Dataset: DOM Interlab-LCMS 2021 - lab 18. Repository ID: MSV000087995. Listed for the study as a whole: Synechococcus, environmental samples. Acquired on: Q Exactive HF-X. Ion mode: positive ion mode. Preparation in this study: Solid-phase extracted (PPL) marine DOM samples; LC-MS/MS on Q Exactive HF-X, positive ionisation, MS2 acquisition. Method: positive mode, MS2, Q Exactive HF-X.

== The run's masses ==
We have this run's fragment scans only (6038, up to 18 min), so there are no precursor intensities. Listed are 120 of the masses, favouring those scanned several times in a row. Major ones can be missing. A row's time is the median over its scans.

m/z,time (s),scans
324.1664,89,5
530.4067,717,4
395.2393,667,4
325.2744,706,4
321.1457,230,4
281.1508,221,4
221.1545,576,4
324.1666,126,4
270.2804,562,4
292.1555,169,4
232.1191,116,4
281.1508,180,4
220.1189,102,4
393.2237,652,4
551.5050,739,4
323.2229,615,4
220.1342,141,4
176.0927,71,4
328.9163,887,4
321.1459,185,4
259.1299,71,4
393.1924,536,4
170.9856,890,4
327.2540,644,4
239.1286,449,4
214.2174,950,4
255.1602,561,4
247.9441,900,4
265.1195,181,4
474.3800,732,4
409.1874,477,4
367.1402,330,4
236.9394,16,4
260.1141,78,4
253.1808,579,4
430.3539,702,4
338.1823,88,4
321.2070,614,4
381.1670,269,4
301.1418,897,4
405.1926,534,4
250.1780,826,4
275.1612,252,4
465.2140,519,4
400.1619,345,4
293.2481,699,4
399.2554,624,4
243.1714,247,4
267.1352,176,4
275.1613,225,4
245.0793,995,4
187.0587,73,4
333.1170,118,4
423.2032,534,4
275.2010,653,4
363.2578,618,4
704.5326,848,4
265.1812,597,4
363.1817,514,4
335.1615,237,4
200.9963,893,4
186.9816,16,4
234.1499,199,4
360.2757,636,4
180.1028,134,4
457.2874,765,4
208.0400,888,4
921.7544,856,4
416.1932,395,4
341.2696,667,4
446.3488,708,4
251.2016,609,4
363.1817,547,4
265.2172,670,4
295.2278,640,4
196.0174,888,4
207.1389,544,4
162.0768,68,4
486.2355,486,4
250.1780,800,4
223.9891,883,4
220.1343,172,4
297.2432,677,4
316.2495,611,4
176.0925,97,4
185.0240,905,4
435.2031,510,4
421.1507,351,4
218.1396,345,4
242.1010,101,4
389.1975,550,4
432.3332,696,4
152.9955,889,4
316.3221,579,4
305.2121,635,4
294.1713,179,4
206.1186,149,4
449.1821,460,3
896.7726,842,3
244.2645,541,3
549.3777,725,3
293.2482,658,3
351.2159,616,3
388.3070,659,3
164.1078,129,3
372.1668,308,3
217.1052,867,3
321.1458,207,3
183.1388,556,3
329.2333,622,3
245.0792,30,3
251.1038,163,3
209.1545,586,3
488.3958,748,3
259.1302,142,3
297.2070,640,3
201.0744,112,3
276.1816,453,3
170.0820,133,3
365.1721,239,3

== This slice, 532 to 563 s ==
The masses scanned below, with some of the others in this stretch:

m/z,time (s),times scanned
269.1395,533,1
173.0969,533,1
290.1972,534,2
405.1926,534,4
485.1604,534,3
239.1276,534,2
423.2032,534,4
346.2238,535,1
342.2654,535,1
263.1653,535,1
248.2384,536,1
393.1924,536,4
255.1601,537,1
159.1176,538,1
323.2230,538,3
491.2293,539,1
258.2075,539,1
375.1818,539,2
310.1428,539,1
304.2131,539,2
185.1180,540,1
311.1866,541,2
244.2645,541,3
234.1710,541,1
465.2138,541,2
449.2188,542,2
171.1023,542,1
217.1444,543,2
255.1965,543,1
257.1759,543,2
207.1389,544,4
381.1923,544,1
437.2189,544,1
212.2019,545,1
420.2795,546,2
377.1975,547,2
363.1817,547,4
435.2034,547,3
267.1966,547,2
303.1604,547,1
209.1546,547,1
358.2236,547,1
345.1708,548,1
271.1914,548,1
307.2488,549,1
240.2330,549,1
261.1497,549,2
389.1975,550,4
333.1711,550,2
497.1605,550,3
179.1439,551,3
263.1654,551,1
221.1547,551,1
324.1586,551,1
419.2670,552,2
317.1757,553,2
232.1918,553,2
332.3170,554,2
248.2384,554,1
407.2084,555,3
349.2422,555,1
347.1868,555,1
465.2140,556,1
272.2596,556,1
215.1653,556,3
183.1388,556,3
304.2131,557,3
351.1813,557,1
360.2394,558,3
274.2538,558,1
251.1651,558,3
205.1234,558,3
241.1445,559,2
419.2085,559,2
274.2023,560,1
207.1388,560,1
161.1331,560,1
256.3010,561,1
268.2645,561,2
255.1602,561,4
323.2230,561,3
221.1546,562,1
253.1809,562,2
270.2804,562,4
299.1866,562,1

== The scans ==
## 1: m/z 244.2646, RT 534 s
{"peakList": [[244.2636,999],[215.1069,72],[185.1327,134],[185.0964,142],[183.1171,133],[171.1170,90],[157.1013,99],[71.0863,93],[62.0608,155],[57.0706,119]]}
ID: Ion C15H34NO+, likely [M+H]+ of C15H33NO; structure open.

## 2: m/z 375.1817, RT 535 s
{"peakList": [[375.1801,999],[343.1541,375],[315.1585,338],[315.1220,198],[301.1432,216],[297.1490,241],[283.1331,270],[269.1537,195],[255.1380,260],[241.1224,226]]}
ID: Ion C21H27O6+, likely [M+H]+ of C21H26O6; structure open. Estimated probability 0.85.
Peaks: 241.1224 C16H17O2+; 255.1380 C17H19O2+; 269.1537 C18H21O2+; 283.1331 C18H19O3+ loss of C3H8O3; 297.1490 C19H21O3+ loss of C2H6O3; 301.1432 C18H21O4+ loss of C3H6O2; 315.1220 C18H19O5+ loss of C3H8O; 315.1585 C19H23O4+ loss of C2H4O2; 343.1541 C20H23O5+ loss of CH4O; 375.1801 C21H27O6+ (precursor)

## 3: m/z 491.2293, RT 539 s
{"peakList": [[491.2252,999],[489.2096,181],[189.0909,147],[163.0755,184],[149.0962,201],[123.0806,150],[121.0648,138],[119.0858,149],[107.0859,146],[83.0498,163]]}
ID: Ion formula probably C26H35O9+. Estimated probability 0.59.
Peaks: 83.0498 C5H7O+; 107.0859 C8H11+; 119.0858 C9H11+; 121.0648 C8H9O+; 123.0806 C8H11O+; 149.0962 C10H13O+; 163.0755 C10H11O2+; 189.0909 C12H13O2+; 491.2252 C26H35O9+ (precursor)

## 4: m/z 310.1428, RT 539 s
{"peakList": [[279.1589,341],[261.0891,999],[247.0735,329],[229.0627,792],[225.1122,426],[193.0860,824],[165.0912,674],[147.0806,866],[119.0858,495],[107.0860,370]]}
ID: Reads as calcium adduct ion (CaC13H27O4Na+). Estimated probability 0.54.

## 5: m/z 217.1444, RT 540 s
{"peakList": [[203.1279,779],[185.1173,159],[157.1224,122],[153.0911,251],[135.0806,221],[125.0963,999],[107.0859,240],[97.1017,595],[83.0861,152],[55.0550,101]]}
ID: [M+H]+ of C11H20O4; best candidate, uncertain: Dimethyl azelate, COC(=O)CCCCCCCC(=O)OC. Estimated probability 0.70. Class: Fatty Acyls.
Peaks: 55.0550 C4H7+; 83.0861 C6H11+; 97.1017 C7H13+; 107.0859 C8H11+; 125.0963 C8H13O+ loss of C3H8O3; 135.0806 C9H11O+; 153.0911 C9H13O2+; 157.1224 C9H17O2+ loss of C2H4O2; 185.1173 C10H17O3+ loss of CH4O; 203.1279 C10H19O4+ loss of CH2
Ranked candidates for C11H20O4 [M+H]+: Dimethyl azelate, COC(=O)CCCCCCCC(=O)OC, p=70%; 10-Methoxy-10-oxodecanoic acid, COC(=O)CCCCCCCCC(=O)O, p=4%; none of these, p=26%

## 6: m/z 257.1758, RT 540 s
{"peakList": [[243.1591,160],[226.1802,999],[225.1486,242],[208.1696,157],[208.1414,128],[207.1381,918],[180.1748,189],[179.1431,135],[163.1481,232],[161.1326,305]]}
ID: Ion formula probably C14H25O4+. Estimated probability 0.82.
Peaks: 161.1326 C12H17+; 163.1481 C12H19+ loss of C2H6O4; 179.1431 C12H19O+ loss of C2H6O3; 207.1381 C13H19O2+; 225.1486 C13H21O3+ loss of CH4O; 243.1591 C13H23O4+ loss of CH2

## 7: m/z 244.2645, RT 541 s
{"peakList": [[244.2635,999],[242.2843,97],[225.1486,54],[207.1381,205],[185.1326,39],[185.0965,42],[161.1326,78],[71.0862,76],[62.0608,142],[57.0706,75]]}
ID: The ion is C15H34NO+.

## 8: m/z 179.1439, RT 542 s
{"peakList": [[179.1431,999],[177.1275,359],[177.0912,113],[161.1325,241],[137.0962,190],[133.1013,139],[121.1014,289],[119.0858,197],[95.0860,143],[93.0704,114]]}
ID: The ion is C12H19O+. Estimated probability 1.00.
Peaks: 93.0704 C7H9+ loss of C5H10O; 95.0860 C7H11+ loss of C5H8O; 119.0858 C9H11+ loss of C3H8O; 121.1014 C9H13+ loss of C3H6O; 133.1013 C10H13+ loss of C2H6O; 137.0962 C9H13O+ loss of C3H6; 161.1325 C12H17+ loss of H2O; 179.1431 C12H19O+ (precursor)

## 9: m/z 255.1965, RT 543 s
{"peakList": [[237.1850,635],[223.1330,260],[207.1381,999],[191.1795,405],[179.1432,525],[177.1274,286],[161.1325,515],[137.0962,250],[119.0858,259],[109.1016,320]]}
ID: The ion is C15H27O3+. Estimated probability 1.00.
Peaks: 109.1016 C8H13+; 119.0858 C9H11+; 137.0962 C9H13O+; 161.1325 C12H17+; 177.1274 C12H17O+; 179.1432 C12H19O+ loss of C3H8O2; 191.1795 C14H23+ loss of CH2O2 + H2O; 207.1381 C13H19O2+; 237.1850 C15H25O2+ loss of H2O

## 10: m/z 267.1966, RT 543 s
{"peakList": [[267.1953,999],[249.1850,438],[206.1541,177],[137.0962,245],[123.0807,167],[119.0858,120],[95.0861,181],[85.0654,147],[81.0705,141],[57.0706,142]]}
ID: The ion is C16H27O3+. Estimated probability 1.00.
Peaks: 57.0706 C4H9+; 81.0705 C6H9+; 85.0654 C5H9O+; 95.0861 C7H11+; 119.0858 C9H11+; 123.0807 C8H11O+; 137.0962 C9H13O+; 249.1850 C16H25O2+ loss of H2O; 267.1953 C16H27O3+ (precursor)

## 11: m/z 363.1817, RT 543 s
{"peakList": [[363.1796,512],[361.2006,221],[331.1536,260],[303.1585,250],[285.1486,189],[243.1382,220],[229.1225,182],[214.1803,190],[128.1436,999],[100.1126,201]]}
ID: Ion C20H27O6+, likely [M+H]+ of C20H26O6; structure open. Estimated probability 0.85.
Peaks: 229.1225 C15H17O2+; 243.1382 C16H19O2+; 285.1486 C18H21O3+ loss of C2H6O3; 303.1585 C18H23O4+ loss of C2H4O2; 331.1536 C19H23O5+ loss of CH4O; 363.1796 C20H27O6+ (precursor)

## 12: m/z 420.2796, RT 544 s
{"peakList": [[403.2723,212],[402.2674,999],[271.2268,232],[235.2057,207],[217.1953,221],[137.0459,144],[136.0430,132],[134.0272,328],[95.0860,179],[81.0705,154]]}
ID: Ion C21H42NO5S+, likely [M+H]+ of C21H41NO5S; structure open. Estimated probability 0.85.
Peaks: 81.0705 C6H9+; 95.0860 C7H11+; 134.0272 C4H8NO2S+; 136.0430 C4H10NO2S+; 217.1953 C16H25+; 235.2057 C16H27O+; 271.2268 C16H31O3+; 402.2674 C21H40NO4S+ loss of H2O

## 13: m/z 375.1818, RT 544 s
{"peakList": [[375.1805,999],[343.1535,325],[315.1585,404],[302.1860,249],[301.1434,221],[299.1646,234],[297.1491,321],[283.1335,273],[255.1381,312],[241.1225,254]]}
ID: Ion C21H27O6+, likely [M+H]+ of C21H26O6; structure open. Estimated probability 0.84.
Peaks: 241.1225 C16H17O2+; 255.1381 C17H19O2+; 283.1335 C18H19O3+ loss of C3H8O3; 297.1491 C19H21O3+ loss of C2H6O3; 299.1646 C19H23O3+ loss of C2H4O3; 301.1434 C18H21O4+ loss of C3H6O2; 315.1585 C19H23O4+ loss of C2H4O2; 343.1535 C20H23O5+ loss of CH4O; 375.1805 C21H27O6+ (precursor)

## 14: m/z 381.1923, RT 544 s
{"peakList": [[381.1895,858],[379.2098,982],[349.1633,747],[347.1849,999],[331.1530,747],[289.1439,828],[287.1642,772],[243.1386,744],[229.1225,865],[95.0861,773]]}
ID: Ion C20H29O7+, likely [M+H]+ of C20H28O7; structure open. Estimated probability 0.75.
Peaks: 95.0861 C7H11+; 229.1225 C15H17O2+; 243.1386 C16H19O2+; 287.1642 C18H23O3+ loss of C2H6O4; 289.1439 C17H21O4+ loss of C3H8O3; 331.1530 C19H23O5+; 349.1633 C19H25O6+ loss of CH4O; 381.1895 C20H29O7+ (precursor)

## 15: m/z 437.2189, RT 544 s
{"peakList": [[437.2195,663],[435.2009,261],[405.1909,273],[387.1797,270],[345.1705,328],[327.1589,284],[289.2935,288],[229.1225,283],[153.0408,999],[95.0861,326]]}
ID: Losses from the precursor: CH4O to 405.1909. Fragments with one fitting formula: 95.0861 C7H11+.

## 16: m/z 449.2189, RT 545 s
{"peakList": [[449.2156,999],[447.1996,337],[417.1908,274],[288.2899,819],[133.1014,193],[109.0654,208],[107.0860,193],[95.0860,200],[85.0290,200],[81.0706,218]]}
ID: Ion formula probably C24H33O8+. Estimated probability 0.55.
Peaks: 81.0706 C6H9+; 85.0290 C4H5O2+; 95.0860 C7H11+; 107.0860 C8H11+; 109.0654 C7H9O+; 133.1014 C10H13+; 417.1908 C23H29O7+ loss of CH4O; 449.2156 C24H33O8+ (precursor)

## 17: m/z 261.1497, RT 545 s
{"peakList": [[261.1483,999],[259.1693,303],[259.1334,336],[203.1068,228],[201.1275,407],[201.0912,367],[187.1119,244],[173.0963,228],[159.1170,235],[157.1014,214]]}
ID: The ion is C16H21O3+. Estimated probability 1.00.
Peaks: 157.1014 C12H13+; 159.1170 C12H15+; 173.0963 C12H13O+ loss of C4H8O2; 187.1119 C13H15O+ loss of C3H6O2; 201.0912 C13H13O2+ loss of C3H8O; 201.1275 C14H17O+ loss of C2H4O2; 203.1068 C13H15O2+ loss of C3H6O; 261.1483 C16H21O3+ (precursor)

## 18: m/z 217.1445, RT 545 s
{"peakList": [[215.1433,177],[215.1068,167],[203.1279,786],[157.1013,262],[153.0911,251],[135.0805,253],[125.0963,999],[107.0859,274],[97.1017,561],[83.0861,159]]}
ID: Ion C11H21O4+, likely [M+H]+ of C11H20O4; structure open. Estimated probability 0.96.
Peaks: 83.0861 C6H11+; 97.1017 C7H13+; 107.0859 C8H11+; 125.0963 C8H13O+ loss of C3H8O3; 135.0805 C9H11O+; 153.0911 C9H13O2+; 203.1279 C10H19O4+ loss of CH2
Ranked candidates for C11H20O4 [M+H]+: Dimethyl azelate, COC(=O)CCCCCCCC(=O)OC, p=16%; azelaic acid monoethyl ester, CCOC(=O)CCCCCCCC(=O)O, p=7%; 10-Methoxy-10-oxodecanoic acid, COC(=O)CCCCCCCCC(=O)O, p=6%; none of these, p=71%

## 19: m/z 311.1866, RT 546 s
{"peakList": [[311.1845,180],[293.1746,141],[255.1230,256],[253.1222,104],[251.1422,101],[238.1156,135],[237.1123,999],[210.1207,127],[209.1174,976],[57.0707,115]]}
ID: Ion C17H27O5+, likely [M+H]+ of C17H26O5; structure open. Estimated probability 0.73.
Peaks: 57.0707 C4H9+; 209.1174 C12H17O3+; 237.1123 C13H17O4+ loss of C4H10O; 255.1230 C13H19O5+ loss of C4H8; 293.1746 C17H25O4+ loss of H2O; 311.1845 C17H27O5+ (precursor)

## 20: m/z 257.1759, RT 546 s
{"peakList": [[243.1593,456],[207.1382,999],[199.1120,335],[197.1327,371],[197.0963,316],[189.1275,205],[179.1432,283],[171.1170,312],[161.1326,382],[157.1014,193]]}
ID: Ion C14H25O4+, likely [M+H]+ of C14H24O4; structure open. Estimated probability 0.85.
Peaks: 157.1014 C12H13+; 161.1326 C12H17+; 171.1170 C13H15+; 179.1432 C12H19O+ loss of C2H6O3; 189.1275 C13H17O+; 207.1382 C13H19O2+; 243.1593 C13H23O4+ loss of CH2

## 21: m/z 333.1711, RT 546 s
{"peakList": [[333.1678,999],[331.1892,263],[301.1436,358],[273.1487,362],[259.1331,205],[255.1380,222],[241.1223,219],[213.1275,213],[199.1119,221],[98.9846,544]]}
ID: Losses from the precursor: CH4O to 301.1436, C2H4O2 to 273.1487.

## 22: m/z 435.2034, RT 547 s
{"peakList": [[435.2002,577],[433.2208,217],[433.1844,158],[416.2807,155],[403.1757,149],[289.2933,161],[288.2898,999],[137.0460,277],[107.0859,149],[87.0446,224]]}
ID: Ion C23H31O8+, likely [M+H]+ of C23H30O8; structure open.

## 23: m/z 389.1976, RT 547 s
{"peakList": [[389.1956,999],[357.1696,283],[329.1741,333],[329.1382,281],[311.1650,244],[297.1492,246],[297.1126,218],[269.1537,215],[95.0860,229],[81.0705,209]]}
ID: Ion C22H29O6+, likely [M+H]+ of C22H28O6; structure open. Estimated probability 0.77.
Peaks: 81.0705 C6H9+; 95.0860 C7H11+; 269.1537 C18H21O2+; 297.1492 C19H21O3+ loss of C3H8O3; 311.1650 C20H23O3+ loss of C2H6O3; 329.1382 C19H21O5+ loss of C3H8O; 329.1741 C20H25O4+ loss of C2H4O2; 357.1696 C21H25O5+ loss of CH4O; 389.1956 C22H29O6+ (precursor)

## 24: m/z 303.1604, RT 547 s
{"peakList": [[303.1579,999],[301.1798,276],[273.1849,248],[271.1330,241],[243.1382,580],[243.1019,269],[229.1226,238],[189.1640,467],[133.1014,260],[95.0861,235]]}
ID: The ion is C18H23O4+. Estimated probability 0.98.
Peaks: 95.0861 C7H11+; 133.1014 C10H13+; 189.1640 C14H21+; 229.1226 C15H17O2+ loss of C3H6O2; 243.1019 C15H15O3+ loss of C3H8O; 243.1382 C16H19O2+ loss of C2H4O2; 271.1330 C17H19O3+ loss of CH4O; 303.1579 C18H23O4+ (precursor)

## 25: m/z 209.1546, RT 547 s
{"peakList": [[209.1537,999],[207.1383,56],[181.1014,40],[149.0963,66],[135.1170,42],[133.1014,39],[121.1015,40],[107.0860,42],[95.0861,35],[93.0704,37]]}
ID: Ion C13H21O2+, likely [M+H]+ of C13H20O2; structure open. Estimated probability 0.87.
Peaks: 93.0704 C7H9+; 95.0861 C7H11+; 107.0860 C8H11+; 121.1015 C9H13+ loss of C4H8O2; 133.1014 C10H13+ loss of C3H8O2; 135.1170 C10H15+ loss of C3H6O2; 149.0963 C10H13O+ loss of C3H8O; 209.1537 C13H21O2+ (precursor)

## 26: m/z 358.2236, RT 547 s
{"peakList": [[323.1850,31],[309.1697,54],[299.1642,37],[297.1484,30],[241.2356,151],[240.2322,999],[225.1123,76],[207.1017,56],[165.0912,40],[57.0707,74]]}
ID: Ion formula probably C18H32NO6+. Estimated probability 0.64.
Peaks: 57.0707 C4H9+; 165.0912 C10H13O2+; 225.1123 C12H17O4+; 240.2322 C15H30NO+; 309.1697 C17H25O5+

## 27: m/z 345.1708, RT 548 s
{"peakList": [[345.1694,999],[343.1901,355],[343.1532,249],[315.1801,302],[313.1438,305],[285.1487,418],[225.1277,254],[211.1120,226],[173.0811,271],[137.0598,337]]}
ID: Comes out with scan 11, and the two masses fit one molecule, C20H26O6, as [M+H]+ there and [M+H-H2O]+ here. The ion is then C20H25O5+.
Peaks: 137.0598 C8H9O2+; 173.0811 C8H13O4+; 211.1120 C15H15O+; 225.1277 C16H17O+; 285.1487 C18H21O3+ loss of C2H4O2; 313.1438 C19H21O4+ loss of CH4O; 345.1694 C20H25O5+ (precursor)

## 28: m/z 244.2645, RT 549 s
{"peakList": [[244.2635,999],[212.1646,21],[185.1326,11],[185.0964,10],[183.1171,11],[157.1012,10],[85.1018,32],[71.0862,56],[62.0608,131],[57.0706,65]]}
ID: Ion C15H34NO+, likely [M+H]+ of C15H33NO; structure open. Estimated probability 0.95.
Peaks: 57.0706 C4H9+; 62.0608 C2H8NO+; 71.0862 C5H11+; 85.1018 C6H13+; 244.2635 C15H34NO+ (precursor)
Ranked candidates for C15H33NO [M+H]+: 2-(tridecan-2-ylamino)ethanol, CCCCCCCCCCCC(C)NCCO, p=15%; none of these, p=85%

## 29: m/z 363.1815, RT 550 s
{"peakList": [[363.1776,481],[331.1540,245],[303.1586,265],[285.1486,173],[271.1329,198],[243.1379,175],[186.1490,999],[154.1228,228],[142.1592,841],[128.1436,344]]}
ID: Ion C20H27O6+, likely [M+H]+ of C20H26O6; structure open. Estimated probability 0.70.
Peaks: 243.1379 C16H19O2+; 271.1329 C17H19O3+ loss of C3H8O3; 285.1486 C18H21O3+ loss of C2H6O3; 303.1586 C18H23O4+ loss of C2H4O2; 331.1540 C19H23O5+ loss of CH4O; 363.1776 C20H27O6+ (precursor)
Ranked candidates for C20H26O6 [M+H]+: Scabrolide C, C=C(C)C1CC(=O)CC2OC(C)(CC2=O)CC2C=C(C(=O)O2)C(OC)C1, p=13%; none of these, p=87%

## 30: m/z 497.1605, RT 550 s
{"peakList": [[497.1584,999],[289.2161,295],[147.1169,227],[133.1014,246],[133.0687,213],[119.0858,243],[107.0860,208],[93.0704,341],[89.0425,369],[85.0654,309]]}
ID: Fragments with one fitting formula: 147.1169 C11H15+, 133.1014 C10H13+, 119.0858 C9H11+, 107.0860 C8H11+, 93.0704 C7H9+, 85.0654 C5H9O+. Formula candidates: C22H29N2O9S+ 0.10.

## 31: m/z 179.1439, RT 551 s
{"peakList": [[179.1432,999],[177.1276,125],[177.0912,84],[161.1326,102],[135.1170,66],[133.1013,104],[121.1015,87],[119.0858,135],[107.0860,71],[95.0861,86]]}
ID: The ion is C12H19O+. A better scan would help confirm this. Estimated probability 0.98.
Peaks: 95.0861 C7H11+ loss of C5H8O; 107.0860 C8H11+ loss of C4H8O; 119.0858 C9H11+ loss of C3H8O; 121.1015 C9H13+ loss of C3H6O; 133.1013 C10H13+ loss of C2H6O; 135.1170 C10H15+ loss of C2H4O; 161.1326 C12H17+ loss of H2O; 179.1432 C12H19O+ (precursor)

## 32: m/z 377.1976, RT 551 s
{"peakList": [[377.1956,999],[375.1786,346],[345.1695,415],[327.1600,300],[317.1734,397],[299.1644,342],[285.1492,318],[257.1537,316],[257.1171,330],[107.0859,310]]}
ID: Ion C21H29O6+, likely [M+H]+ of C21H28O6; structure open. Estimated probability 0.84.
Peaks: 107.0859 C8H11+; 257.1171 C16H17O3+; 257.1537 C17H21O2+; 285.1492 C18H21O3+ loss of C3H8O3; 299.1644 C19H23O3+ loss of C2H6O3; 327.1600 C20H23O4+; 345.1695 C20H25O5+ loss of CH4O; 377.1956 C21H29O6+ (precursor)

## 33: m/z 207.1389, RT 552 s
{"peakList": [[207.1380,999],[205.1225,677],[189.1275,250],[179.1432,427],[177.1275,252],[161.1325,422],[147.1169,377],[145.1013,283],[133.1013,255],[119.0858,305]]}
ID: The ion is C13H19O2+. Estimated probability 1.00.
Peaks: 119.0858 C9H11+ loss of C4H8O2; 133.1013 C10H13+ loss of C3H6O2; 145.1013 C11H13+ loss of C2H6O2; 147.1169 C11H15+ loss of C2H4O2; 161.1325 C12H17+ loss of CH2O2; 177.1275 C12H17O+ loss of CH2O; 179.1432 C12H19O+ loss of CO; 189.1275 C13H17O+ loss of H2O; 207.1380 C13H19O2+ (precursor)

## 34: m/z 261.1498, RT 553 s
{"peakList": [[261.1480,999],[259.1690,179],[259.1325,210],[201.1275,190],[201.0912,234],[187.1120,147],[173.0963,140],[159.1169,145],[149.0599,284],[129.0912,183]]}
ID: The ion is C16H21O3+. Estimated probability 1.00.
Peaks: 129.0912 C7H13O2+; 149.0599 C9H9O2+; 159.1169 C12H15+; 173.0963 C12H13O+ loss of C4H8O2; 187.1120 C13H15O+ loss of C3H6O2; 201.0912 C13H13O2+ loss of C3H8O; 201.1275 C14H17O+ loss of C2H4O2; 261.1480 C16H21O3+ (precursor)

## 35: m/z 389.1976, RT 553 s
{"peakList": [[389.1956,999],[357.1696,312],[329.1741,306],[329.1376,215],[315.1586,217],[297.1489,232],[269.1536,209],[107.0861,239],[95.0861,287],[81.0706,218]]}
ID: [M+H]+ of C22H28O6, probably Quassin, COC1=CC(C)C2CC3OC(=O)CC4C(C)=C(OC)C(=O)C(C2(C)C1=O)C34C. Estimated probability 0.77.
Peaks: 81.0706 C6H9+; 95.0861 C7H11+; 107.0861 C8H11+; 269.1536 C18H21O2+; 297.1489 C19H21O3+ loss of C3H8O3; 315.1586 C19H23O4+ loss of C3H6O2; 329.1376 C19H21O5+ loss of C3H8O; 329.1741 C20H25O4+ loss of C2H4O2; 357.1696 C21H25O5+ loss of CH4O; 389.1956 C22H29O6+ (precursor)
Ranked candidates for C22H28O6 [M+H]+: Quassin, COC1=CC(C)C2CC3OC(=O)CC4C(C)=C(OC)C(=O)C(C2(C)C1=O)C34C, p=77%; COC(=O)C1=CCCC2C3(C)CC(c4ccoc4)OC(=O)C3CC(OC)C12C, p=10%; C=C1CC23CC1(OC)CCC2C12C=CC(OC)C(C)(C(=O)O1)C2C3C(=O)OC, p=3%; none of these, p=10%

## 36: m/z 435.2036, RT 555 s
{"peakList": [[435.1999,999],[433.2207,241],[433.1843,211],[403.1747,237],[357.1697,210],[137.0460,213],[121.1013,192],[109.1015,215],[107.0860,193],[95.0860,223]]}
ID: Ion formula probably C23H31O8+. Estimated probability 0.55.
Peaks: 95.0860 C7H11+; 107.0860 C8H11+; 109.1015 C8H13+; 121.1013 C9H13+; 357.1697 C21H25O5+ loss of C2H6O3; 403.1747 C22H27O7+ loss of CH4O; 435.1999 C23H31O8+ (precursor)

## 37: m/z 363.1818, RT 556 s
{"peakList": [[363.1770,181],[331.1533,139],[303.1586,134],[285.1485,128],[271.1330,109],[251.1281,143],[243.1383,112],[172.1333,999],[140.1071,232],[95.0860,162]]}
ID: Ion C20H27O6+, likely [M+H]+ of C20H26O6; structure open.

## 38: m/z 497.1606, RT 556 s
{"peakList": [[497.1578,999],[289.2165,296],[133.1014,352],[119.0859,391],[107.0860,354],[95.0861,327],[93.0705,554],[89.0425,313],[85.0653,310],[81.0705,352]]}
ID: Fragments with one fitting formula: 133.1014 C10H13+, 119.0859 C9H11+, 107.0860 C8H11+, 95.0861 C7H11+, 93.0705 C7H9+, 85.0653 C5H9O+, 81.0705 C6H9+. Formula candidates: C22H29N2O9S+ 0.10. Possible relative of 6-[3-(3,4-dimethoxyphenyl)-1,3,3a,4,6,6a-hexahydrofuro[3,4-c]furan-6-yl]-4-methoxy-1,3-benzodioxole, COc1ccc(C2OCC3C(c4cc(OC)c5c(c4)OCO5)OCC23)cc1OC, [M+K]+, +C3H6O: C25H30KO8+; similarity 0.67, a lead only.

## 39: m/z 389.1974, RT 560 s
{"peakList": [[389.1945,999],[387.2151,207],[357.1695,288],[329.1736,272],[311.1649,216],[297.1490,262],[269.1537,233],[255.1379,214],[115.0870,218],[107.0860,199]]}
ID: Ion formula probably C22H29O6+. Estimated probability 0.81.
Peaks: 107.0860 C8H11+; 255.1379 C17H19O2+; 269.1537 C18H21O2+; 297.1490 C19H21O3+ loss of C3H8O3; 311.1649 C20H23O3+ loss of C2H6O3; 329.1736 C20H25O4+ loss of C2H4O2; 357.1695 C21H25O5+ loss of CH4O; 389.1945 C22H29O6+ (precursor)

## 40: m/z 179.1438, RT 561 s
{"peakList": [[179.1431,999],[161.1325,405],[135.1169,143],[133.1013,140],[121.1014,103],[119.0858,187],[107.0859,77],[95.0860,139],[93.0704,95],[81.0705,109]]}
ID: The ion is C12H19O+. Estimated probability 1.00.
Peaks: 81.0705 C6H9+ loss of C6H10O; 93.0704 C7H9+ loss of C5H10O; 95.0860 C7H11+ loss of C5H8O; 107.0859 C8H11+ loss of C4H8O; 119.0858 C9H11+ loss of C3H8O; 121.1014 C9H13+ loss of C3H6O; 133.1013 C10H13+ loss of C2H6O; 135.1169 C10H15+ loss of C2H4O; 161.1325 C12H17+ loss of H2O; 179.1431 C12H19O+ (precursor)

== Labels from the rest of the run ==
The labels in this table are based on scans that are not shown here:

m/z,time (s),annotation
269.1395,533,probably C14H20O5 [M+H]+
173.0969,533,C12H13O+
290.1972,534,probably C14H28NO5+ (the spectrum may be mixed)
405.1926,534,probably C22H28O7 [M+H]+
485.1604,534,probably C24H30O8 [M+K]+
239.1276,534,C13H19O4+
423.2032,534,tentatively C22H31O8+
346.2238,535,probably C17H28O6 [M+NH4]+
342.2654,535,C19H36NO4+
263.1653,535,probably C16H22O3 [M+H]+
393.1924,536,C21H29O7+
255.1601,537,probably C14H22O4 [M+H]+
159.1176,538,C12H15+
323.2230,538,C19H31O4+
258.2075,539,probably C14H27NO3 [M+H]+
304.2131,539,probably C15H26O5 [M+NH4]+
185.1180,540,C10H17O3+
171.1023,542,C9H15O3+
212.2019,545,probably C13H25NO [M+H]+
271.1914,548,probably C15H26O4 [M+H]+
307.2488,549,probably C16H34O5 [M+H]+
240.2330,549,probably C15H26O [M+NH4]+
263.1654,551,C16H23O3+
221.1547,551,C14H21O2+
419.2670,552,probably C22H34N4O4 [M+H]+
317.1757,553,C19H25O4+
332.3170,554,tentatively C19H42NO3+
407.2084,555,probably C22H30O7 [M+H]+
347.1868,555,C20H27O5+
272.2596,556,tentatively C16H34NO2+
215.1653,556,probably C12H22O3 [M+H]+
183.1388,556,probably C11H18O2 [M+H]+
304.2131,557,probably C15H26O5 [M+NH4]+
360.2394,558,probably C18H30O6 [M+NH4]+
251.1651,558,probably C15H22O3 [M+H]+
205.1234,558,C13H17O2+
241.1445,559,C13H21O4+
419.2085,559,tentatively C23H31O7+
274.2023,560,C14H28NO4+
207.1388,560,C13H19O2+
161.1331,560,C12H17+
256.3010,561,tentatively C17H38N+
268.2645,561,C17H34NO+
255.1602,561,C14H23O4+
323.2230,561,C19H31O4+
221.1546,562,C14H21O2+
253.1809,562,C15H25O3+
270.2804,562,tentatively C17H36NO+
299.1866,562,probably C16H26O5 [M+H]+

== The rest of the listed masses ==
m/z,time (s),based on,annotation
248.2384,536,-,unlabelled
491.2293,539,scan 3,tentatively C26H35O9+
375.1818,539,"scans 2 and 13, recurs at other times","probably C21H26O6 [M+H]+ (perhaps background, or a peak's tail)"
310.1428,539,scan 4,probably a calcium adduct ion
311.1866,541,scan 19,probably C17H26O5 [M+H]+
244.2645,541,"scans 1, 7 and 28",probably C15H33NO [M+H]+
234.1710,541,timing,probably [M+NH4]+ of the molecule that gives 217.1444 (tentatively Dimethyl azelate)
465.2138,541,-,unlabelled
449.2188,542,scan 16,tentatively C24H33O8+
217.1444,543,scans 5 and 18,"tentatively Dimethyl azelate, C11H20O4 [M+H]+"
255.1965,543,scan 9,C15H27O3+
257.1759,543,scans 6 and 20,probably C14H24O4 [M+H]+
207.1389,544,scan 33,C13H19O2+
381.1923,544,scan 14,probably C20H28O7 [M+H]+
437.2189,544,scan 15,unlabelled
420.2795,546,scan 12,probably C21H41NO5S [M+H]+
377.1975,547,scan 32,probably C21H28O6 [M+H]+
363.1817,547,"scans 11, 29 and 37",probably C20H26O6 [M+H]+
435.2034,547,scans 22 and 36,probably C23H30O8 [M+H]+
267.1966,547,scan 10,C16H27O3+
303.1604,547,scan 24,C18H23O4+
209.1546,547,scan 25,probably C13H20O2 [M+H]+
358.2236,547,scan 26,tentatively C18H32NO6+
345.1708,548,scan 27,C20H25O5+
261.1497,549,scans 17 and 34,C16H21O3+
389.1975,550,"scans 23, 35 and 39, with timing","likely Quassin, C22H28O6 [M+H]+, though it may just be [M+H-H2O]+ of the molecule that gives 407.2084 (C22H30O7)"
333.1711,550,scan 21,unlabelled
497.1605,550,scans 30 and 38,unlabelled
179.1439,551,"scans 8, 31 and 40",C12H19O+
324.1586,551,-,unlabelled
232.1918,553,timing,probably [M+NH4]+ of the molecule that gives 215.1653 (C12H22O3)
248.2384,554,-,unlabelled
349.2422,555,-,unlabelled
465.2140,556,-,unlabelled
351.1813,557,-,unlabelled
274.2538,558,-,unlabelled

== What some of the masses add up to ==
- At 543 s, 2 masses probably come from one molecule, tentatively Dimethyl azelate (C11H20O4): 217.1444 [M+H]+ and 234.1710 [M+NH4]+.
- At 556 s, 2 masses probably come from one molecule, C12H22O3: 215.1653 [M+H]+ and 232.1918 [M+NH4]+.